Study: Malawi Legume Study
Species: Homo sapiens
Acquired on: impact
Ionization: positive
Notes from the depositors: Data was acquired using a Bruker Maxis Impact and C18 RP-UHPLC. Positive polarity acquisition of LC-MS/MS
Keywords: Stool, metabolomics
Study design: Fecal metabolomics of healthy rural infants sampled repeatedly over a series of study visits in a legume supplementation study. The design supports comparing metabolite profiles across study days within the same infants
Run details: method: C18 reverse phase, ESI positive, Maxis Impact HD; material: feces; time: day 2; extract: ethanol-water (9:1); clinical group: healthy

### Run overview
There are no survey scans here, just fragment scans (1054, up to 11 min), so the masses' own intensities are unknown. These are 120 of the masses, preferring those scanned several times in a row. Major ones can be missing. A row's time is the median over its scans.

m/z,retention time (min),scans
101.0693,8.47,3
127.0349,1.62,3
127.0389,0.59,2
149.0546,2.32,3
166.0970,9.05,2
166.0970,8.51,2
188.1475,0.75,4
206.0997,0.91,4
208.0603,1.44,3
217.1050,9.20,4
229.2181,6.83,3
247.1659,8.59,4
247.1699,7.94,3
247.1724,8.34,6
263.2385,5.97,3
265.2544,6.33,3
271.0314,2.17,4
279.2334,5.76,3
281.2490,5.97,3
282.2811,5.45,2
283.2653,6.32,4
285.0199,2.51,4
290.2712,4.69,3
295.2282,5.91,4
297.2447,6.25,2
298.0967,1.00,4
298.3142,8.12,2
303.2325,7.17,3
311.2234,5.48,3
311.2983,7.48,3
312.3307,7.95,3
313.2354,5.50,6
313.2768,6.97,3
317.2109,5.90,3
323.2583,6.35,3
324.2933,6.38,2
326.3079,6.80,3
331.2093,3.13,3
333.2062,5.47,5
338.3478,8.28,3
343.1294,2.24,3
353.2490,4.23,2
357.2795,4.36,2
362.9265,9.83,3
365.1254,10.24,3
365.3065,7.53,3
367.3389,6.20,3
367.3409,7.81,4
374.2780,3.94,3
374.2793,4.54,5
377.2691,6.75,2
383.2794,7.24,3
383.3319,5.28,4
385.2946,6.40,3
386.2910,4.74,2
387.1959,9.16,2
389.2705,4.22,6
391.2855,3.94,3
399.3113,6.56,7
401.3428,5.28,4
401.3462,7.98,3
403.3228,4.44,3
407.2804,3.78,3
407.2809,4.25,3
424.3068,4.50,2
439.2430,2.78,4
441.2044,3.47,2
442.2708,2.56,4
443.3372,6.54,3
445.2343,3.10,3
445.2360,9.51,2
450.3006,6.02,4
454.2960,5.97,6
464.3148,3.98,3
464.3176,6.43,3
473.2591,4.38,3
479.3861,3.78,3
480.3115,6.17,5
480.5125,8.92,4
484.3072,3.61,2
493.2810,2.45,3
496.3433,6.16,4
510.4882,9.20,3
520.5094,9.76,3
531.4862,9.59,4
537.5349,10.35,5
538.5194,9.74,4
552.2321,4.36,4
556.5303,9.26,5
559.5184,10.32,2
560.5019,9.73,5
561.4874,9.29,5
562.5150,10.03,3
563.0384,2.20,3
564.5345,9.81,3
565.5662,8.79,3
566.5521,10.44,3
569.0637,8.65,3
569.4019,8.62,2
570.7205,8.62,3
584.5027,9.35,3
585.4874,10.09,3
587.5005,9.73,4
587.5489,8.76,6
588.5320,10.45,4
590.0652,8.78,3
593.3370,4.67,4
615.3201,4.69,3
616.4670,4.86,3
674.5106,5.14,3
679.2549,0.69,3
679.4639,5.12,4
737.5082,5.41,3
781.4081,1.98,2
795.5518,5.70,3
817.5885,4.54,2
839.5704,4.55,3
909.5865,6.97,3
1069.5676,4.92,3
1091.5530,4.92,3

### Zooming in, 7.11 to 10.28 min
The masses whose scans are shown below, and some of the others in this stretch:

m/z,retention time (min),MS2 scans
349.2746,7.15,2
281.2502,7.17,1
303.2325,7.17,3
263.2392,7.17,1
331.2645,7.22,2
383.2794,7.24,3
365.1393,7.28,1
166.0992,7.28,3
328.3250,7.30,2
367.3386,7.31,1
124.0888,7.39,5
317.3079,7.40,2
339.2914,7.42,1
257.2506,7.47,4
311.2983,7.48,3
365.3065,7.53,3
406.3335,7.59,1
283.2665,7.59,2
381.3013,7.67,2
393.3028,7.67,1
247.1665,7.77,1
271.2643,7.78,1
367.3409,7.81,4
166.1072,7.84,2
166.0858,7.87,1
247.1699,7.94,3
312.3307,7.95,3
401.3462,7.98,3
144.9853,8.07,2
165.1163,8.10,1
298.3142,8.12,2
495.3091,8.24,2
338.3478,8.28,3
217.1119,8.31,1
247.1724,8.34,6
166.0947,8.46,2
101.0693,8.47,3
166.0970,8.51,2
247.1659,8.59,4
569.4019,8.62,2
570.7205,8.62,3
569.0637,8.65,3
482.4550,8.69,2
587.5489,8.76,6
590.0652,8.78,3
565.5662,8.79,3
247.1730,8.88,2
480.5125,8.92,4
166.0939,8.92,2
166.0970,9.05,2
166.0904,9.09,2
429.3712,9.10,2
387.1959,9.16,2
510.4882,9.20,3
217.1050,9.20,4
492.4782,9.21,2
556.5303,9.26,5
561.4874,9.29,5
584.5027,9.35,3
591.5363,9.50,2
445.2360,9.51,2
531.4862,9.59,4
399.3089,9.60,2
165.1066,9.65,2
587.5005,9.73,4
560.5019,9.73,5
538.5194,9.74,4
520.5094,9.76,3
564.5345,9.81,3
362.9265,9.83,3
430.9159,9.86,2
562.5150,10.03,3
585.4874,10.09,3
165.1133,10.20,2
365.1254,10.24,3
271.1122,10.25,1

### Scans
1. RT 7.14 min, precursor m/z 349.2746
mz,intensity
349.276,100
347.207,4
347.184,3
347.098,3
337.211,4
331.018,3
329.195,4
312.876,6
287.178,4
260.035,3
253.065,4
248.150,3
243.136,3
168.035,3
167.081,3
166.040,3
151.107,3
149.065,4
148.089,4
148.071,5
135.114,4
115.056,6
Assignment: Tentative composition C22H37O3+. This scan alone may not settle the call.

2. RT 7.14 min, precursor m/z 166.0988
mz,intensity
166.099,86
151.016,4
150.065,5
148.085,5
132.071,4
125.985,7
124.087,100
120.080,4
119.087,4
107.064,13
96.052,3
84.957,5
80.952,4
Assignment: Tentative composition C8H12N3O+. This scan alone may not settle the call.
Assigned peaks: 124.087 C6H10N3+ loss of C2H2O; 150.065 C7H8N3O+ loss of CH4; 166.099 C8H12N3O+ precursor

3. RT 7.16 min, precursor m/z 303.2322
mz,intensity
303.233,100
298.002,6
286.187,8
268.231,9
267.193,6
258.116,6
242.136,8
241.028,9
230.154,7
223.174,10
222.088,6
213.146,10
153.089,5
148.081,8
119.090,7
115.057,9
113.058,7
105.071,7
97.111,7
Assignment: Tentative composition C20H31O2+. This scan alone may not settle the call.

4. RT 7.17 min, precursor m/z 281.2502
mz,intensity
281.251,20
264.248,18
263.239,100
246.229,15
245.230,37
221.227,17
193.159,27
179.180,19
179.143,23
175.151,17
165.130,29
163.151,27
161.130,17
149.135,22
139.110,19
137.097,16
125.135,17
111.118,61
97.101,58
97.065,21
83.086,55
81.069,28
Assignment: The ion is C18H33O2+. This scan alone may not settle the call.

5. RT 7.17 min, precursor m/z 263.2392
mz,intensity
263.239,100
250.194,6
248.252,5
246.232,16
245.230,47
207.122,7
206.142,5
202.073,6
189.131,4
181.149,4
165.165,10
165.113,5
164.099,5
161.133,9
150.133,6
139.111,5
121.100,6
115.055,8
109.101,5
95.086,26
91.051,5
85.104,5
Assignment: The ion is C18H31O+. This scan alone may not settle the call.

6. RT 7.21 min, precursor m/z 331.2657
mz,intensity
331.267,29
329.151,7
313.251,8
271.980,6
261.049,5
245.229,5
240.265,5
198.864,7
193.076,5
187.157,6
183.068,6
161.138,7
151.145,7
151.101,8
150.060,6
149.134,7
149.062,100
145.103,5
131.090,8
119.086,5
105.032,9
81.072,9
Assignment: The ion is C22H35O2+. This scan alone may not settle the call. Much of the strong signal is not assigned to this ion.

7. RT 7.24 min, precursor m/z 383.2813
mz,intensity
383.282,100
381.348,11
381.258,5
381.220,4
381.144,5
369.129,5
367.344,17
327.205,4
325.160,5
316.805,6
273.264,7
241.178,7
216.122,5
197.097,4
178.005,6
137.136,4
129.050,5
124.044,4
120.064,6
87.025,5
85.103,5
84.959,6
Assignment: Tentative composition C22H39O5+. This scan alone may not settle the call.

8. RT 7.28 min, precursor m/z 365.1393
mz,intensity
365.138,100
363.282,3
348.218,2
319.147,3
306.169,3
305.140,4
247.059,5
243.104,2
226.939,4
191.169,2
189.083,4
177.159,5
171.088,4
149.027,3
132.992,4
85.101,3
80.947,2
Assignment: Tentative composition C20H22NaO5+. Another ion of the same compound would help confirm this.

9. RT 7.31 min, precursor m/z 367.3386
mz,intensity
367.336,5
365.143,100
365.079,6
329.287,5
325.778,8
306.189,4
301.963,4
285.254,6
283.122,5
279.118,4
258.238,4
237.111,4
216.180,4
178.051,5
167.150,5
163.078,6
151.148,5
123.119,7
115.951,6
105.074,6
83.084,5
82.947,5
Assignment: Tentative composition C27H43+. This scan alone may not settle the call. Much of the strong signal is not assigned to this ion.

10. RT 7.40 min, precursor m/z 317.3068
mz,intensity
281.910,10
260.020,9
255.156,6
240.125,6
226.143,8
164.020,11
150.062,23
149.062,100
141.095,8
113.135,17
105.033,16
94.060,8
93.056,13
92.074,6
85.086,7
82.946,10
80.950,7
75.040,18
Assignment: Tentative composition C19H41O3+. This scan alone may not settle the call. Much of the strong signal is not assigned to this ion.

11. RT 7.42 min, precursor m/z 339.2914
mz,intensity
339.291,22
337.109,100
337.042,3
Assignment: Tentative composition C21H39O3+. This scan alone may not settle the call. Much of the strong signal is not assigned to this ion.

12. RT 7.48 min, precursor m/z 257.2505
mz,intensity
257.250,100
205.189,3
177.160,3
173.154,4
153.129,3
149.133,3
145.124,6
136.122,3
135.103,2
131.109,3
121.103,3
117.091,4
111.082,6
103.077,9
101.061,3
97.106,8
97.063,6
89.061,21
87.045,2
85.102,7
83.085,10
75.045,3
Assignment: By mass alone: 103.077 C5H11O2+, 75.045 C3H7O2+.

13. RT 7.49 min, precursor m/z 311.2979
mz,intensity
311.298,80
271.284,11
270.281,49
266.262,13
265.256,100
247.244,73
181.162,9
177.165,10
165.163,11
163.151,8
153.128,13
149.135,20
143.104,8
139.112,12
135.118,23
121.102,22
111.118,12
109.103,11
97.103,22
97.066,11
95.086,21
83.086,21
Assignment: Losses from the precursor: C2H6O to 265.256. By mass alone: 111.118 C8H15+, 109.103 C8H13+, 95.086 C7H11+, 83.086 C6H11+.

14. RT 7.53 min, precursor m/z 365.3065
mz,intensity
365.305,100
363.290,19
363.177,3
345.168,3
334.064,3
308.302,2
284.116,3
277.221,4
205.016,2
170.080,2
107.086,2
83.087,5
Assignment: Tentative composition C23H41O3+. This scan alone may not settle the call.

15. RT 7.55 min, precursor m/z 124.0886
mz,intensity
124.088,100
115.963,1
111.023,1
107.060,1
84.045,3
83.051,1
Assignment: By mass alone: 107.060 C6H7N2+.

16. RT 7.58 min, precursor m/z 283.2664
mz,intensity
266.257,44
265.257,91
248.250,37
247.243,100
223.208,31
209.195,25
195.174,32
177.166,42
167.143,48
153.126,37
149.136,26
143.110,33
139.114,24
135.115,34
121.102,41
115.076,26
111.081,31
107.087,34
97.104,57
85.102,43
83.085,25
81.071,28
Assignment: Losses from the precursor: H2O to 265.257. By mass alone: 115.076 C6H11O2+, 83.085 C6H11+, 81.071 C6H9+.

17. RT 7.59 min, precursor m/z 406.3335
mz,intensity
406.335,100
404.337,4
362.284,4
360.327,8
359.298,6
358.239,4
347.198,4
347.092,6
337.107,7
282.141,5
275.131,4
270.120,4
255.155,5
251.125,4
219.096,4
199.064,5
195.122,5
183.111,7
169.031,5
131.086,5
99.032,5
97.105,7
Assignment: Tentative composition C25H44NO3+.

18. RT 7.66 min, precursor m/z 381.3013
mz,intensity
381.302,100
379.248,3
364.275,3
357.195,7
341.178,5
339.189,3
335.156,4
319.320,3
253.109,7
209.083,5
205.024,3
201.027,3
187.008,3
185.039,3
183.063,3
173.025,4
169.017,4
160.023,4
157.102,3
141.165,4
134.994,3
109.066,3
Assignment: Tentative composition C23H41O4+. This scan alone may not settle the call.

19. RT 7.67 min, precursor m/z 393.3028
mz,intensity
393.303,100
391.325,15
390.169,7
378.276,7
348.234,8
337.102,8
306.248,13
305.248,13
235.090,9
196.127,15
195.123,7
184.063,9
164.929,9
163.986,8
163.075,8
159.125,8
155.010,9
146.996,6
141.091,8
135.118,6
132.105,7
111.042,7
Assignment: Tentative composition C24H41O4+. This scan alone may not settle the call.

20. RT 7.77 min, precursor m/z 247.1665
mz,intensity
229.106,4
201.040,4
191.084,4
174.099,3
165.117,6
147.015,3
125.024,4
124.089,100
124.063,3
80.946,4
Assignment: The ion is C12H19N6+. This scan alone may not settle the call. Much of the strong signal is not assigned to this ion.

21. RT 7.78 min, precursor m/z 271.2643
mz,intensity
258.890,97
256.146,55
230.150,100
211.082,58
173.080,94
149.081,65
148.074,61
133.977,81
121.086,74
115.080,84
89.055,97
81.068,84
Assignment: The ion is C17H35O2+. This scan alone may not settle the call.

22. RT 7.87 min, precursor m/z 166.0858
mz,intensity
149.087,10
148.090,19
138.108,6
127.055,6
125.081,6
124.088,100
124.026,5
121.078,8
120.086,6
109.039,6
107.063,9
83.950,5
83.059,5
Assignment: Tentative composition C9H12NO2+. This scan alone may not settle the call.

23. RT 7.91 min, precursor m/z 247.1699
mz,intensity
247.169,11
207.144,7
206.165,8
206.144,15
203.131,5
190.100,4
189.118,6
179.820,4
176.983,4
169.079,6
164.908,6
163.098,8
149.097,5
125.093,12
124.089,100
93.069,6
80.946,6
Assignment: Tentative composition C16H23O2+.
Assigned peaks: 93.069 C7H9+; 149.097 C10H13O+ loss of C6H10O; 247.169 C16H23O2+ precursor

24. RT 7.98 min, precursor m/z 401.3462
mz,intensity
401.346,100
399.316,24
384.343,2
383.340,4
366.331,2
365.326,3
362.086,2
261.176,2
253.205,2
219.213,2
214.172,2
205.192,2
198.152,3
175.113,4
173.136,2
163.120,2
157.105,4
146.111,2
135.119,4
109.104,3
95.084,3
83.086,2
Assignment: Losses from the precursor: 2 H2O to 365.326. By mass alone: 83.086 C6H11+.

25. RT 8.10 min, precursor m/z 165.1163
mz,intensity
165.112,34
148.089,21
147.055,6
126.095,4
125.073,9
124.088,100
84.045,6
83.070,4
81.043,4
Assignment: Losses from the precursor: NH3 to 148.089.

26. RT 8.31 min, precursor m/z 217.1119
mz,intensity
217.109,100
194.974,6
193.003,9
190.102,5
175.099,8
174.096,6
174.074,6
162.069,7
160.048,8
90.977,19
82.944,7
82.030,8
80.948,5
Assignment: Losses from the precursor: HCN to 190.102. By mass alone: 82.030 C4H4NO+.

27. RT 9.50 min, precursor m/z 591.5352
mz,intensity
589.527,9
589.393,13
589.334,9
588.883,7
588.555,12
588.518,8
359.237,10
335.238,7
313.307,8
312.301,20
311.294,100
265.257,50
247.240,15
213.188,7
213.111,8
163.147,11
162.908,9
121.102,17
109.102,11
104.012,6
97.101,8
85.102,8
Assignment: The ion is C38H71O4+.
Assigned peaks: 85.102 C6H13+; 97.101 C7H13+; 109.102 C8H13+; 121.102 C9H13+; 213.111 C11H17O4+; 311.294 C20H39O2+

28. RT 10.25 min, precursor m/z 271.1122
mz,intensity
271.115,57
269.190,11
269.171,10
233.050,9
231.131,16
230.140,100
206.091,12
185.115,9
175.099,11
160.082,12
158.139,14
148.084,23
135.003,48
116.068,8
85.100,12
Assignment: By mass alone: 85.100 C6H13+.

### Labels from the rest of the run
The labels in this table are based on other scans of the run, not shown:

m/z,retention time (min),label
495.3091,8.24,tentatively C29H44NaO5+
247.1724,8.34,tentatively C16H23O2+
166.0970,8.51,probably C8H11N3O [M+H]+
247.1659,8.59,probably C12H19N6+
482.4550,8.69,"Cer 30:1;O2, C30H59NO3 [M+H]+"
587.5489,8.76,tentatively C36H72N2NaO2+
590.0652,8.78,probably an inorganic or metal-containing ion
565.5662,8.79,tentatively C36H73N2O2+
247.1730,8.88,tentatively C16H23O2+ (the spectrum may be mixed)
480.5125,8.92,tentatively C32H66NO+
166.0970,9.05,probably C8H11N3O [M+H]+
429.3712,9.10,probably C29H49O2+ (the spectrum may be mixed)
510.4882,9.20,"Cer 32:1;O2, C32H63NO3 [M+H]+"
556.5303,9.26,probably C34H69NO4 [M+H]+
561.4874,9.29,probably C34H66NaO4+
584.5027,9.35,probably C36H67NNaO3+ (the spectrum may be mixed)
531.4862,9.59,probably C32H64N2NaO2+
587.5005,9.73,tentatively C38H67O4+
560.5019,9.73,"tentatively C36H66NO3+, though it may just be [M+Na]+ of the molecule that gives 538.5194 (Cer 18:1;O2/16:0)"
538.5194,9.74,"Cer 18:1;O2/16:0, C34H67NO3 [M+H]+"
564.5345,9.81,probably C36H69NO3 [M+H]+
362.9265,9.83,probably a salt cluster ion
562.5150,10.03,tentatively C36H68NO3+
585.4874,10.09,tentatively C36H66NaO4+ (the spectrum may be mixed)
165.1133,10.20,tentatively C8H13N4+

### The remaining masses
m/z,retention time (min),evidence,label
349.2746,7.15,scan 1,tentatively C22H37O3+
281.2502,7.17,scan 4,probably C18H33O2+
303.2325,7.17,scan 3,tentatively C20H31O2+
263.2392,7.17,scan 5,probably C18H31O+
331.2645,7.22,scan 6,probably C22H35O2+ (the spectrum may be mixed)
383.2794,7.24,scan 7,tentatively C22H39O5+
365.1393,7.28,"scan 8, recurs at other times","tentatively C20H22NaO5+ (perhaps background, or a peak's tail)"
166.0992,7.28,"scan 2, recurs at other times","tentatively C8H12N3O+ (perhaps background, or a peak's tail)"
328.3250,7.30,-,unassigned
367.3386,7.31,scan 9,tentatively C27H43+ (the spectrum may be mixed)
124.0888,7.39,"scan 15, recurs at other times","unassigned (perhaps background, or a peak's tail)"
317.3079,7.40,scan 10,tentatively C19H41O3+ (the spectrum may be mixed)
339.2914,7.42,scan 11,tentatively C21H39O3+ (the spectrum may be mixed)
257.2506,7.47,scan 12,unassigned
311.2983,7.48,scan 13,unassigned
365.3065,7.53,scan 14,tentatively C23H41O3+
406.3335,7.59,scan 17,tentatively C25H44NO3+
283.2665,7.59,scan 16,unassigned
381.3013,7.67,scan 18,tentatively C23H41O4+
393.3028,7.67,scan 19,tentatively C24H41O4+
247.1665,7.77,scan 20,probably C12H19N6+ (the spectrum may be mixed)
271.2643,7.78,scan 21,probably C17H35O2+
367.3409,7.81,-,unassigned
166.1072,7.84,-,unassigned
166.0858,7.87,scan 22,tentatively C9H12NO2+
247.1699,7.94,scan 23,tentatively C16H23O2+
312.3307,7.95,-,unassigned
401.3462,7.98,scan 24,unassigned
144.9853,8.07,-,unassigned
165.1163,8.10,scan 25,unassigned
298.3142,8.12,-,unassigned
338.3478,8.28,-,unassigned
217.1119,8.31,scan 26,unassigned
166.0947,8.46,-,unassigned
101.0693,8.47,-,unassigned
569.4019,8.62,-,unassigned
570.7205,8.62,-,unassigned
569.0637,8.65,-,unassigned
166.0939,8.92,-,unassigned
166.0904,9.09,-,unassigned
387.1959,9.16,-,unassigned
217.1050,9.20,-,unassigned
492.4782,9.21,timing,probably [M+H-H2O]+ of the molecule that gives 510.4882 (Cer 32:1;O2)
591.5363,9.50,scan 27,C38H71O4+
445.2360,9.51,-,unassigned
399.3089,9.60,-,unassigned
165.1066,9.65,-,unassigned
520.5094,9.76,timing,probably [M+H-H2O]+ of the molecule that gives 538.5194 (Cer 18:1;O2/16:0)
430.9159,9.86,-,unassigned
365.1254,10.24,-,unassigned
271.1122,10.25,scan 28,unassigned

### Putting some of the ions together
- At 9.20 min, 2 masses probably come from one molecule, Cer 32:1;O2 (C32H63NO3): 510.4882 [M+H]+ and 492.4782 [M+H-H2O]+.
- At 9.74 min, 2 masses probably come from one molecule, Cer 18:1;O2/16:0 (C34H67NO3): 538.5194 [M+H]+ and 520.5094 [M+H-H2O]+.